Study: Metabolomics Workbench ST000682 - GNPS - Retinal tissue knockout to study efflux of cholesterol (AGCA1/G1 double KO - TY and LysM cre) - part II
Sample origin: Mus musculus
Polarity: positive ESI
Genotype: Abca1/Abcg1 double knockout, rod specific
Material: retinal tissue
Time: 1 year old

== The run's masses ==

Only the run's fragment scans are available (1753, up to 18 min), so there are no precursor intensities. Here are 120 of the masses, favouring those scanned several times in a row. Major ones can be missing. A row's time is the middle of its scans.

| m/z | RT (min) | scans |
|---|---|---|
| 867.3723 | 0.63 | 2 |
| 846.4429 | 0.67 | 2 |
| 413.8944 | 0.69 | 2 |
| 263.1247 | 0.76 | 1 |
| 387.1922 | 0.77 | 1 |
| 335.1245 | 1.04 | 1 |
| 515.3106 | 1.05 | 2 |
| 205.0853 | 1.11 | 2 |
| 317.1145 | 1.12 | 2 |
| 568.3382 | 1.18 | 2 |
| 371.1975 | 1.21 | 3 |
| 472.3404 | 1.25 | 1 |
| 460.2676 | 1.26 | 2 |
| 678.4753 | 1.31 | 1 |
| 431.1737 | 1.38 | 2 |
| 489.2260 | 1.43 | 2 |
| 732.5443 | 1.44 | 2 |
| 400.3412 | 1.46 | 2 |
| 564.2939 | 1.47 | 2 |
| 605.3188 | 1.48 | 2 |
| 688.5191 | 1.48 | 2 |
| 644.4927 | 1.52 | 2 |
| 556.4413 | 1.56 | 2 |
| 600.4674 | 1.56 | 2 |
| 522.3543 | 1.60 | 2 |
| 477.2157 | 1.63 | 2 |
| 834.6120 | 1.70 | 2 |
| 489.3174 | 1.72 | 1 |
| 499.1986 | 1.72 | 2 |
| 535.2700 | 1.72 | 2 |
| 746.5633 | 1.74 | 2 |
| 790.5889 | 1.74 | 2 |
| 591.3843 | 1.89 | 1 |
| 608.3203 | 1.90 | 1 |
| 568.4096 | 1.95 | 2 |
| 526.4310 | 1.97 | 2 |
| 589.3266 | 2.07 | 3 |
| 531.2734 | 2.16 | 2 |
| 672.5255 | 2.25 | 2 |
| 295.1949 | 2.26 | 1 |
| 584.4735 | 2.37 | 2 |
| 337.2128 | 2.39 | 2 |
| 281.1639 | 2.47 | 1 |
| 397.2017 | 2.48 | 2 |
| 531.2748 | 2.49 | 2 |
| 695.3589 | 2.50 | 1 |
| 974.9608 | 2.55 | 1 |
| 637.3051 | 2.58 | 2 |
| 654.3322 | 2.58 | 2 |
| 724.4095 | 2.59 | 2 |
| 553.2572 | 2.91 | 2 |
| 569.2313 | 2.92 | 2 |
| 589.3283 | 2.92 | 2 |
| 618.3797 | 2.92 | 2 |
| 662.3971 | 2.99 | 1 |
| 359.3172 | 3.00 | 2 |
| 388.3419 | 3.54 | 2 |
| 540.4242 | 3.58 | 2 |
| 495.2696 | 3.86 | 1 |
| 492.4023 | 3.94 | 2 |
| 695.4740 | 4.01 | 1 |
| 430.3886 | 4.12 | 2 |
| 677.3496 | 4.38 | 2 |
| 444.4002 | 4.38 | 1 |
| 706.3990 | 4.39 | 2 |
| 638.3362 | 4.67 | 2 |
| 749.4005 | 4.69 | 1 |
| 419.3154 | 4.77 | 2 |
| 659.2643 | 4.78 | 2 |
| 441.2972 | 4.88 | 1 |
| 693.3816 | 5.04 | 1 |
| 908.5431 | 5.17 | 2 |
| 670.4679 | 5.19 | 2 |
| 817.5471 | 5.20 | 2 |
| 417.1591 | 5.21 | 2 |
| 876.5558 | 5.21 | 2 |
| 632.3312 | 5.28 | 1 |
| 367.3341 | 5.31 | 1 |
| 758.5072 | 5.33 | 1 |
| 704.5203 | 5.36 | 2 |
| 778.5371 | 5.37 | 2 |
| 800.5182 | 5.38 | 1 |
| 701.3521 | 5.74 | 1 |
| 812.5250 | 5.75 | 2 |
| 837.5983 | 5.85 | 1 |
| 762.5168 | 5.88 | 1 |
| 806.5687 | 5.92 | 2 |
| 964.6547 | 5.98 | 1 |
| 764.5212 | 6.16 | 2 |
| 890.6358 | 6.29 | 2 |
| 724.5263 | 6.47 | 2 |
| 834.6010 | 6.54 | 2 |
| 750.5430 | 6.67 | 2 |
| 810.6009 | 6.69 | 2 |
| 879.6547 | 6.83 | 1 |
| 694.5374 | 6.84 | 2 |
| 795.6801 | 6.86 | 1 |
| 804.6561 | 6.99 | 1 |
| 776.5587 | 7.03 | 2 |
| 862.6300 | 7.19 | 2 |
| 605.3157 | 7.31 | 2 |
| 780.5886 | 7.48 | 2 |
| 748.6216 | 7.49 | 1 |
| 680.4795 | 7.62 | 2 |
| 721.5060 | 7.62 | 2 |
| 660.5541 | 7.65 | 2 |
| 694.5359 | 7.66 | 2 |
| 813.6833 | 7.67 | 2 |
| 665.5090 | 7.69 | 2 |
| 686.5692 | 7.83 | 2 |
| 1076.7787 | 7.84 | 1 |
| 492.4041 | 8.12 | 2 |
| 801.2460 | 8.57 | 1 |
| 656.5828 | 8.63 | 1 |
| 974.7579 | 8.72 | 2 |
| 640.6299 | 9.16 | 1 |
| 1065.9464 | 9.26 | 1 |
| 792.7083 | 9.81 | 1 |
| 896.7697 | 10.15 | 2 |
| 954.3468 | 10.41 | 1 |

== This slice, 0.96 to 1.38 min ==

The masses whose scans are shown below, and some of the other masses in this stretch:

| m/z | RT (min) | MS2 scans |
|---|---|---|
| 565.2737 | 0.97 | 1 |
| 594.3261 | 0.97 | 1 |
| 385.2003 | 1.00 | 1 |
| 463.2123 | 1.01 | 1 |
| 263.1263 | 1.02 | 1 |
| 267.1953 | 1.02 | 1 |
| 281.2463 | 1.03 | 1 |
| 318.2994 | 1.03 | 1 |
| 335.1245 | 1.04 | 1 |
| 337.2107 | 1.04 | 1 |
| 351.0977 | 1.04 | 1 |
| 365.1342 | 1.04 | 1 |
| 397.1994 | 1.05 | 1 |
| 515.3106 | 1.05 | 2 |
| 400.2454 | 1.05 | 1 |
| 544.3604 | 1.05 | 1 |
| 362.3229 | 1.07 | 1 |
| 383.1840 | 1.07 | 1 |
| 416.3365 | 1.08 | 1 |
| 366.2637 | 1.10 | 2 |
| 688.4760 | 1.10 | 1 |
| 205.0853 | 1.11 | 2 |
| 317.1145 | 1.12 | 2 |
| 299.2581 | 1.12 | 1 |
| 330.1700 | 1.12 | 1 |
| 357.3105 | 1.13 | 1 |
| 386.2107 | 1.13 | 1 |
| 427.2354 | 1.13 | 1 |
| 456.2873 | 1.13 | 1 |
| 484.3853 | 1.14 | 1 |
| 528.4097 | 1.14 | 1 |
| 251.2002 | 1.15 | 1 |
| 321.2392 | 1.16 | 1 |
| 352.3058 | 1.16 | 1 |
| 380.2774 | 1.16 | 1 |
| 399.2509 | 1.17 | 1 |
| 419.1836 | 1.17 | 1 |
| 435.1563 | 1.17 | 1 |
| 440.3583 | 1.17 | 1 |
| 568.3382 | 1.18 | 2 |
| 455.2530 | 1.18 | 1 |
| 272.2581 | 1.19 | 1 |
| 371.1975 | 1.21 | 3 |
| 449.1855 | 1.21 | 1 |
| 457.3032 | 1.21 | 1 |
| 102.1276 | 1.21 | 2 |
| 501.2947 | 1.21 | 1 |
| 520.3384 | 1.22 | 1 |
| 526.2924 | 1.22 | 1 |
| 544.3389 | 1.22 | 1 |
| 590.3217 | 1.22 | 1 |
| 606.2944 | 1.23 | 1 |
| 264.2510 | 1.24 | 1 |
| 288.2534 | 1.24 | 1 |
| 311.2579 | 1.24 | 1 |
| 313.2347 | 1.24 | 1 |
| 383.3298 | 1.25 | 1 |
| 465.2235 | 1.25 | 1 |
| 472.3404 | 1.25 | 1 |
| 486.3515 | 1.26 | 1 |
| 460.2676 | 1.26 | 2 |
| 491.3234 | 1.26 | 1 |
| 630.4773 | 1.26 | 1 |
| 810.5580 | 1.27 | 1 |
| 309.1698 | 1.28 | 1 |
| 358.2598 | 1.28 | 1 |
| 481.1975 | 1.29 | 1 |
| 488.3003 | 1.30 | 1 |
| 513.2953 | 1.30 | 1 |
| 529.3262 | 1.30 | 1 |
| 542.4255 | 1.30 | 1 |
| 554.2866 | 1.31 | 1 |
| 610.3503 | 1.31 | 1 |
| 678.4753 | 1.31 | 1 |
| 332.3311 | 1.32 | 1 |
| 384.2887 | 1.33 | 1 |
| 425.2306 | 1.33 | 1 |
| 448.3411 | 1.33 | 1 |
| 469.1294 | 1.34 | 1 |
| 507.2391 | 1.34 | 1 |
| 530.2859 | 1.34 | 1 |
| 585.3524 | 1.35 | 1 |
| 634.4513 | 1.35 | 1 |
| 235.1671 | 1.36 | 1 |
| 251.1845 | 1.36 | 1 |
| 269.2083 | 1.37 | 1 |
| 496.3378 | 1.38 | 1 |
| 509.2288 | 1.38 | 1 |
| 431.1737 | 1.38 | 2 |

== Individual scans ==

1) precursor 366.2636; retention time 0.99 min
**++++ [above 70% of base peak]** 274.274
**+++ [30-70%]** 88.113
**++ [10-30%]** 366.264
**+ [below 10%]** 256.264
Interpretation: Ion formula probably C21H36NO4+.

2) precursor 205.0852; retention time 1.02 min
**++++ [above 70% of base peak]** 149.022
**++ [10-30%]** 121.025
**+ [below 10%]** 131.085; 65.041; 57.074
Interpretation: Tentatively Monobutyl phthalate, CCCCOC(=O)c1ccccc1C(=O)O (C12H14O4, [M+H-H2O]+). Likely class: Benzene and substituted derivatives.
Candidates for C12H14O4 [M+H-H2O]+, with the chance of each:
- 0.55 Monobutyl phthalate, CCCCOC(=O)c1ccccc1C(=O)O
- 0.45 not listed
Fragment ions:
- 149.022 C8H5O3+
- 131.085 C10H11+

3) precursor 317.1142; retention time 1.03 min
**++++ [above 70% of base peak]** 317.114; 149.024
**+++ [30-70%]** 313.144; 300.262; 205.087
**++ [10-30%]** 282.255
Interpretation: Likely formula C16H22O4 ([M+K]+, ion C16H22KO4+). Likely class: Benzene and substituted derivatives.
Fragment ions:
- 317.114 precursor
- 205.087 C12H13O3+
- 149.024 C8H5O3+

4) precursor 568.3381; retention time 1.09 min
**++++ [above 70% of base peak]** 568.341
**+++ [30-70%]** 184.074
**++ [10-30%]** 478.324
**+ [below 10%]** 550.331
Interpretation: Probably LPC 22:6, C30H50NO7P, as [M+H]+.
Fragment ions:
- 568.341 precursor
- 550.331 C30H49NO6P+
- 184.074 C5H15NO4P+

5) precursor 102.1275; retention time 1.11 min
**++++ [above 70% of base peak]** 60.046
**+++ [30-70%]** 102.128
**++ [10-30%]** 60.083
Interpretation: Ion formula probably C6H16N+. Much of the strong signal is not assigned to this ion.

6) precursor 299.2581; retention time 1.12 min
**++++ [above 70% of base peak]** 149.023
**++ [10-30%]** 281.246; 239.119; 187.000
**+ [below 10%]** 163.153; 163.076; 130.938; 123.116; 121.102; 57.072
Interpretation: Composition C18H35O3+; not identified further.

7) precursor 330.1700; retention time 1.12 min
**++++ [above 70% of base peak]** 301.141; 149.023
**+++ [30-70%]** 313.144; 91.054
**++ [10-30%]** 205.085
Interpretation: Composition C19H24NO4+; not identified further. Likely class: Benzene and substituted derivatives.
Fragment ions:
- 313.144 C19H21O4+
- 205.085 C12H13O3+
- 149.023 C8H5O3+
- 91.054 C7H7+

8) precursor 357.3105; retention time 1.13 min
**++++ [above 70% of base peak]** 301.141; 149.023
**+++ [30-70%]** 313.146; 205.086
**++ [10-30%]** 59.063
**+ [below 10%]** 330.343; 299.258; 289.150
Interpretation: Ion formula probably C20H41N2O3+. Much of the strong signal is not assigned to this ion.

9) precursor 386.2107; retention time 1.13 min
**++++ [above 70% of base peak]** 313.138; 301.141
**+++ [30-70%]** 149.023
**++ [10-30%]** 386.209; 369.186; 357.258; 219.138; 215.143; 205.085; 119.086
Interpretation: By mass alone: 119.086 C9H11+.

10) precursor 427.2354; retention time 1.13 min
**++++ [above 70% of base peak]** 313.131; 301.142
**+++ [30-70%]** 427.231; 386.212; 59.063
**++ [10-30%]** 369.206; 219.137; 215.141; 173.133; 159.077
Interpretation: By mass alone: 173.133 C13H17+.

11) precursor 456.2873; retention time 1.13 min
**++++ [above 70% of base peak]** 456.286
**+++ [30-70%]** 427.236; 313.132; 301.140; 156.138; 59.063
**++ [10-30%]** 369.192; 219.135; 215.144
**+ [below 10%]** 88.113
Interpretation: By mass alone: 156.138 C9H18NO+.

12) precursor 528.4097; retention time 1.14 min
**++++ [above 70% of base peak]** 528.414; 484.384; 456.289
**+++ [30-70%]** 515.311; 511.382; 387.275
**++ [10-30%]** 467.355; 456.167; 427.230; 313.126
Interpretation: Precursor loses NH3 to 511.382.

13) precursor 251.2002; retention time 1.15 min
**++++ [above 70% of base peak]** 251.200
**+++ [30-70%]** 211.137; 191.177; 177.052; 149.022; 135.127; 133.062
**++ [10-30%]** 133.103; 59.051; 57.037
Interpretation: Ion formula probably C16H27O2+. May be an in-source fragment. Much of the strong signal is not assigned to this ion.

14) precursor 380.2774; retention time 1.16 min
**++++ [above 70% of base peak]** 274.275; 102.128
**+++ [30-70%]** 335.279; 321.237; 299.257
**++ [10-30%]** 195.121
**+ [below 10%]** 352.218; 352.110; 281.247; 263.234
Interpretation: Ion formula probably C22H38NO4+. This scan alone may not settle the call.

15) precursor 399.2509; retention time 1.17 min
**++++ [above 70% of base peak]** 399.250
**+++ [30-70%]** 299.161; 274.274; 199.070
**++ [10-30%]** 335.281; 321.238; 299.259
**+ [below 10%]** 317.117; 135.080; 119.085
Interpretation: Tentatively Tri(butoxyethyl)phosphate, CCCCOCCOP(=O)(OCCOCCCC)OCCOCCCC (C18H39O7P, [M+H]+).

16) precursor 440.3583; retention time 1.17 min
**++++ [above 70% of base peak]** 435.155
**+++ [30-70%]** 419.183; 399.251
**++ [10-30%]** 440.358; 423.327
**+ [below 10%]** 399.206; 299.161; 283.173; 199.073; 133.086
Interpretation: Ion formula probably C22H50NO7+. This scan alone may not settle the call. Much of the strong signal is not assigned to this ion.

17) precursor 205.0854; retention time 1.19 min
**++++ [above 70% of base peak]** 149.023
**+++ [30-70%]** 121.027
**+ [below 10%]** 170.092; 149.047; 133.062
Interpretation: Composition C12H13O3+; not identified further. This scan alone may not settle the call.
Candidates for C12H14O4 [M+H-H2O]+, with the chance of each:
- 0.27 Diethyl phthalate, CCOC(=O)c1ccccc1C(=O)OCC
- 0.04 Monobutyl phthalate, CCCCOC(=O)c1ccccc1C(=O)O
- 0.69 not listed
Fragment ions:
- 149.023 C8H5O3+

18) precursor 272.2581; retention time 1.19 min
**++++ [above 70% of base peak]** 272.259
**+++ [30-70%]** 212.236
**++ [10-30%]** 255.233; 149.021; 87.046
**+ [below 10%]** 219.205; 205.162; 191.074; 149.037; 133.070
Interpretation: Likely formula C16H33NO2 ([M+H]+, ion C16H34NO2+). This scan alone may not settle the call.
Fragment ions:
- 272.259 precursor
- 255.233 C16H31O2+
- 212.236 C14H30N+

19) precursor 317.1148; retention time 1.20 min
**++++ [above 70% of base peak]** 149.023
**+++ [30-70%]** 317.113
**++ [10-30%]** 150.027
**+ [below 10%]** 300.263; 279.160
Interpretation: [M+K]+ of C16H22O4; probably Dibutyl phthalate, CCCCOC(=O)c1ccccc1C(=O)OCCCC or a near isomer. Likely class: Benzene and substituted derivatives. This scan alone may not settle the call.
Fragment ions:
- 317.113 precursor
- 149.023 C8H5O3+

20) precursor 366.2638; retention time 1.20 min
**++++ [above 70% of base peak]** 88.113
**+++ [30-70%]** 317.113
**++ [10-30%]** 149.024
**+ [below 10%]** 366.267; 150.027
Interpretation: Ion formula probably C21H36NO4+. This scan alone may not settle the call.
Fragment ions:
- 366.267 precursor
- 149.024 C8H5O3+
- 88.113 C5H14N+

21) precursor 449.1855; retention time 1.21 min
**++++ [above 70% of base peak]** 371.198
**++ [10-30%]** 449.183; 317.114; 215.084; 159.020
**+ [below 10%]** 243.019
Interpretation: Ion formula probably C27H30O4P+. May be an in-source fragment.

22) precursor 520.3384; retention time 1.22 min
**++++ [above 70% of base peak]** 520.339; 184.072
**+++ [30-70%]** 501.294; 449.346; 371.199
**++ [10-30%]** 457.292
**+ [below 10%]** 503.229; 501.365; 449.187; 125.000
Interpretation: A weak lead: LPC 18:2, C26H50NO7P, [M+H]+.

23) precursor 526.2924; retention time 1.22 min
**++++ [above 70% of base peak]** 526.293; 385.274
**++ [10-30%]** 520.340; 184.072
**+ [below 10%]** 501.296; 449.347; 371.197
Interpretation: Composition C27H45NO7P+; not identified further. Likely class: Glycerophospholipids.
Fragment ions:
- 526.293 precursor
- 385.274 C25H37O3+
- 371.197 C19H32O5P+

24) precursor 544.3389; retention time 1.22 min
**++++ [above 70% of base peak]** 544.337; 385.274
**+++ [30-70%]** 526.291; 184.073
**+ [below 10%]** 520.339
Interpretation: Probably LPC 20:4, C28H50NO7P, as [M+H]+.
Fragment ions:
- 544.337 precursor
- 385.274 C25H37O3+
- 184.073 C5H15NO4P+

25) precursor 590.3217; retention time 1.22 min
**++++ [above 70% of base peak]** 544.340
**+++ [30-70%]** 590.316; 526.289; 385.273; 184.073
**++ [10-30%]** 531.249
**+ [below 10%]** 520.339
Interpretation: Comes out with scan 4, and together they fit one molecule, C30H50NO7P, as [M+H]+ there and [M+Na]+ here. So this ion is probably C30H50NNaO7P+.
Fragment ions:
- 590.316 precursor
- 531.249 C27H41NaO7P+
- 526.289 C25H46NNaO7P+

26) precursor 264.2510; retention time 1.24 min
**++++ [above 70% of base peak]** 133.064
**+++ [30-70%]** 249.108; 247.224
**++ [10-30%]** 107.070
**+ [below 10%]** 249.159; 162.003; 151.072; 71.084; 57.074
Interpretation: Precursor loses NH3 to 247.224.

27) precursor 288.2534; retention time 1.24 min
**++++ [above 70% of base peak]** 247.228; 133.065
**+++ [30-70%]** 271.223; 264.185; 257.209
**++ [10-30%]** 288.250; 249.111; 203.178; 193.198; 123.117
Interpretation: Ion formula probably C16H34NO3+.

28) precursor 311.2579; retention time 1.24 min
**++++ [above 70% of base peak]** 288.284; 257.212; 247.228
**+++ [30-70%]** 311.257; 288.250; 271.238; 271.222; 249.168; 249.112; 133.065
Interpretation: Ion formula probably C19H35O3+. Much of the strong signal is not assigned to this ion.

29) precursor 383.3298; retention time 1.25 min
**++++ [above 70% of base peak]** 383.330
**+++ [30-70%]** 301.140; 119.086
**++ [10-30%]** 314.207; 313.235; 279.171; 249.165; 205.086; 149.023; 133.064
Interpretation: By mass alone: 119.086 C9H11+.

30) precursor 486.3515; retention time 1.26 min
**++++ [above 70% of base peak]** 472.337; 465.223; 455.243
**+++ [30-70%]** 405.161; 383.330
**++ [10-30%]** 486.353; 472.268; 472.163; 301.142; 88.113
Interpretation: By mass alone: 88.113 C5H14N+.

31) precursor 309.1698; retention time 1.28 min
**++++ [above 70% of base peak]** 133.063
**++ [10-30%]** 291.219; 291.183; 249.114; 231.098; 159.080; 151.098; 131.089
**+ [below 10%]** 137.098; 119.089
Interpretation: Ion formula probably C17H25O5+. This spectrum alone may not be enough to confirm it. Much of the strong signal is not assigned to this ion.

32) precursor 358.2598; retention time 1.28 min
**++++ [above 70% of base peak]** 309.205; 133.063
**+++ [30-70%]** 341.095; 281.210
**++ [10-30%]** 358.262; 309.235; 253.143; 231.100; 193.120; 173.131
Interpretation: Ion formula probably C19H36NO5+. This scan alone may not settle the call.

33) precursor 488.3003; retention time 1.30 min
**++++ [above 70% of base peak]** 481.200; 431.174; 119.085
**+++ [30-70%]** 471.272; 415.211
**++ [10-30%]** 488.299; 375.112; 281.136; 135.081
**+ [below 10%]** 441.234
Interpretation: Precursor loses NH3 to 471.272. By mass alone: 135.081 C9H11O+, 119.085 C9H11+.

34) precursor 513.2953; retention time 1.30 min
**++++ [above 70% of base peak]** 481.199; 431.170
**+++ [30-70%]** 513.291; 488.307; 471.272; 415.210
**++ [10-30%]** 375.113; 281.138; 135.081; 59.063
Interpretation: By mass alone: 135.081 C9H11O+.

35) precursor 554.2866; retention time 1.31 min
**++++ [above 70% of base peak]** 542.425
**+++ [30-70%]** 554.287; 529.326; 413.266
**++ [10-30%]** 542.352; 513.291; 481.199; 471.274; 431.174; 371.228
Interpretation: Precursor loses C2H8NO4P to 413.266.

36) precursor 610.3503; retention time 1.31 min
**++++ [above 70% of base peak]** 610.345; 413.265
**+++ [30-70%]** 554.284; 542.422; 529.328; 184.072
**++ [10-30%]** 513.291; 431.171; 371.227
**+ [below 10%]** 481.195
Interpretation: Fragments are those of a phosphatidylcholine. Mass fits PC 24:6, C32H52NO8P, as [M+H]+.
Fragment ions:
- 610.345 precursor
- 529.328 C28H50O7P+
- 431.171 C19H30NO8P+•
- 413.265 C19H42O7P+

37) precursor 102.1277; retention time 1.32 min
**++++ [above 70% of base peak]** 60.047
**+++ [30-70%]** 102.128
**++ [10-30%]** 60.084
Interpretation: Ion formula probably C6H16N+. Much of the strong signal is not assigned to this ion.

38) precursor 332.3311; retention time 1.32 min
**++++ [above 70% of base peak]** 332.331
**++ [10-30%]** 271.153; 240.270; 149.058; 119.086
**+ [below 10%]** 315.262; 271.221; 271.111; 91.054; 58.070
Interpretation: Ion formula probably C23H42N+.

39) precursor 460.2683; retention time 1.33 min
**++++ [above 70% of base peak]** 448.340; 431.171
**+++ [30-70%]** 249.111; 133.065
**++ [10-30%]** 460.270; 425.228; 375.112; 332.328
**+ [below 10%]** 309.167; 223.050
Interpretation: Likely formula C26H34O6 ([M+NH4]+, ion C26H38NO6+). Much of the strong signal is not assigned to this ion.

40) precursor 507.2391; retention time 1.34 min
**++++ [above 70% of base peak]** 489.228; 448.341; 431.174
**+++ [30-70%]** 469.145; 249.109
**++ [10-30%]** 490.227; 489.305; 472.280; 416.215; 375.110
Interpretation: Precursor loses H2O to 489.228.

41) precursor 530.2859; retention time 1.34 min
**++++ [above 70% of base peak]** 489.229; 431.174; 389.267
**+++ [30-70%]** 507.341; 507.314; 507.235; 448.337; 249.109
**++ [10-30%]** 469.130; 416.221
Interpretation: Precursor loses C2H8NO4P to 389.267.

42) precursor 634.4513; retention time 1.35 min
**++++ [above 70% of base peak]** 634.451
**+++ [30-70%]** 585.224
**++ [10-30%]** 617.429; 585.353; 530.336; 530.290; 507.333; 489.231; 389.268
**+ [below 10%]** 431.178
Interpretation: Ion formula probably C33H64NO10+. This scan alone may not settle the call.

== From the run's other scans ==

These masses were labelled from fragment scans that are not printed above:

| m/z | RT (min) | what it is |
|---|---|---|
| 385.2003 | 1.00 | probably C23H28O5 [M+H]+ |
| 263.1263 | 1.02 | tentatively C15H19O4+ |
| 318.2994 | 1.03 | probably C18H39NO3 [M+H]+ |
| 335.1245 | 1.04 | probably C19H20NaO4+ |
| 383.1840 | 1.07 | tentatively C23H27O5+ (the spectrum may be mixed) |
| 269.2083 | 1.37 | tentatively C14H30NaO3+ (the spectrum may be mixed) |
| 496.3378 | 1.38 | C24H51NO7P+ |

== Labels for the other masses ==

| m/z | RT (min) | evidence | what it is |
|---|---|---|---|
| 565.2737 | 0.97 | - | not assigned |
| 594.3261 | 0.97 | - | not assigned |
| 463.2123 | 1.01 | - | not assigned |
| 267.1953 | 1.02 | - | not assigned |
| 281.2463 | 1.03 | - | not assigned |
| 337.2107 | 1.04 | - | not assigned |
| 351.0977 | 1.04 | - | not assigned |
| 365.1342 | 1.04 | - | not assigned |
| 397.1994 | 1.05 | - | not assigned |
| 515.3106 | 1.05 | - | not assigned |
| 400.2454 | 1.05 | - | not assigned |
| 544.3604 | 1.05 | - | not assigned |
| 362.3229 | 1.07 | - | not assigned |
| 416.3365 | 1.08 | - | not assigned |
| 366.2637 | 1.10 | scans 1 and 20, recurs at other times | tentatively C21H36NO4+ (perhaps background, or a peak's tail) |
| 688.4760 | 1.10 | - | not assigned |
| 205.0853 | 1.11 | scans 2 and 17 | tentatively Monobutyl phthalate, C12H14O4 [M+H-H2O]+, usually a lab contaminant |
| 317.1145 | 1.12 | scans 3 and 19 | likely Dibutyl phthalate or an isomer, C16H22O4 [M+K]+, usually a lab contaminant |
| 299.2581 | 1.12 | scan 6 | probably C18H35O3+ |
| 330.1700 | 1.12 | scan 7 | C19H24NO4+ |
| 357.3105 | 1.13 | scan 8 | tentatively C20H41N2O3+ (the spectrum may be mixed) |
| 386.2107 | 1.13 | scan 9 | not assigned |
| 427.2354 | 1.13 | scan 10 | not assigned |
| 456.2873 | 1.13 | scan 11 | not assigned |
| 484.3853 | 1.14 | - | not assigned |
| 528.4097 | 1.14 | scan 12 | not assigned |
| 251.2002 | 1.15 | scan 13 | tentatively C16H27O2+ (the spectrum may be mixed) |
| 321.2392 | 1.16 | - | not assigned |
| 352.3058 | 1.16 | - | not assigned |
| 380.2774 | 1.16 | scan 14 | tentatively C22H38NO4+ |
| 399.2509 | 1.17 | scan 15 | tentatively Tri(butoxyethyl)phosphate, C18H39O7P [M+H]+, usually a lab contaminant |
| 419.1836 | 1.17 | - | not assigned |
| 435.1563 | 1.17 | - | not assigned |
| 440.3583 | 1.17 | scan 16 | tentatively C22H50NO7+ (the spectrum may be mixed) |
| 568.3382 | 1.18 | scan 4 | likely LPC 22:6, C30H50NO7P [M+H]+ |
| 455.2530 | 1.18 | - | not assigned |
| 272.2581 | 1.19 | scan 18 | probably C16H33NO2 [M+H]+ |
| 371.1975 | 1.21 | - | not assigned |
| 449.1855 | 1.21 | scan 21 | tentatively C27H30O4P+ |
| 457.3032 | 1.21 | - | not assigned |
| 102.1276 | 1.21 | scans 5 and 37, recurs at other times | tentatively C6H16N+ (the spectrum may be mixed) (perhaps background, or a peak's tail) |
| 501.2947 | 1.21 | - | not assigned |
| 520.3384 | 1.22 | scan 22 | tentatively LPC 18:2, C26H50NO7P [M+H]+ |
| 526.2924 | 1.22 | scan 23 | C27H45NO7P+ |
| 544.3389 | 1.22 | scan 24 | likely LPC 20:4, C28H50NO7P [M+H]+ |
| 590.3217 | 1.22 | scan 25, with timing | probably [M+Na]+ of the molecule that gives 568.3382 (likely LPC 22:6) |
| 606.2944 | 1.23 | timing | probably [M+K]+ of the molecule that gives 568.3382 (likely LPC 22:6) |
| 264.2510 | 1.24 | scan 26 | not assigned |
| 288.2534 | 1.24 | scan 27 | tentatively C16H34NO3+ |
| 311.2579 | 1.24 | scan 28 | tentatively C19H35O3+ (the spectrum may be mixed) |
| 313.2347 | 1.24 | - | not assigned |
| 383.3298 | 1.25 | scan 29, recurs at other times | not assigned (perhaps background, or a peak's tail) |
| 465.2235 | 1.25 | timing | probably [M+Na]+ of the molecule that gives 460.2676 (C26H34O6) |
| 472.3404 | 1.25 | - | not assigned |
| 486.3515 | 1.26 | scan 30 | not assigned |
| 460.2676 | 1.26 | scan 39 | probably C26H34O6 [M+NH4]+ (the spectrum may be mixed) |
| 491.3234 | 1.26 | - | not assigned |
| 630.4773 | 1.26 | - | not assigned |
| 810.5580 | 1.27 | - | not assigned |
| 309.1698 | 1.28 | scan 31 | tentatively C17H25O5+ (the spectrum may be mixed) |
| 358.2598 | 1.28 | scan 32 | tentatively C19H36NO5+ |
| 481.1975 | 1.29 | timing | probably [M+K]+ of the molecule that gives 460.2676 (C26H34O6) |
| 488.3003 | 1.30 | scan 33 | not assigned |
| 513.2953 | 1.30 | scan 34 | not assigned |
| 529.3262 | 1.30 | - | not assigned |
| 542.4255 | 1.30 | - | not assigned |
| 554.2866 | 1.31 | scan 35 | not assigned |
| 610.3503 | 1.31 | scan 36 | PC 24:6, C32H52NO8P [M+H]+ |
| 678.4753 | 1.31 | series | likely a PEG-type polymer or detergent, in a series with steps of C2H4O |
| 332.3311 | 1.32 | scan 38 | tentatively C23H42N+ |
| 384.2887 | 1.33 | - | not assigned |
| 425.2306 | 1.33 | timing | probably [M+H-H2O]+ of the molecule that gives 460.2676 (C26H34O6) |
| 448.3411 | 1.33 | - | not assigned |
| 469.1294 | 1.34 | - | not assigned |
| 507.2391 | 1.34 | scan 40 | not assigned |
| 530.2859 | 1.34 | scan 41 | not assigned |
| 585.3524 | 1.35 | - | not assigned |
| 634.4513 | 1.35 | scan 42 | tentatively C33H64NO10+, in a PEG-type series, so probably a contaminant |
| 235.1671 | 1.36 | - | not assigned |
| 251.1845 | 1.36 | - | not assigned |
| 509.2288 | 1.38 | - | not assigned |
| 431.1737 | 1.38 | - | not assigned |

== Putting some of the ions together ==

- At 1.18 min, 3 masses probably come from one molecule, likely LPC 22:6 (C30H50NO7P): 568.3382 [M+H]+, 590.3217 [M+Na]+ and 606.2944 [M+K]+.
- At 1.26 min, 4 masses probably come from one molecule, C26H34O6: 460.2676 [M+NH4]+, 465.2235 [M+Na]+, 481.1975 [M+K]+ and 425.2306 [M+H-H2O]+.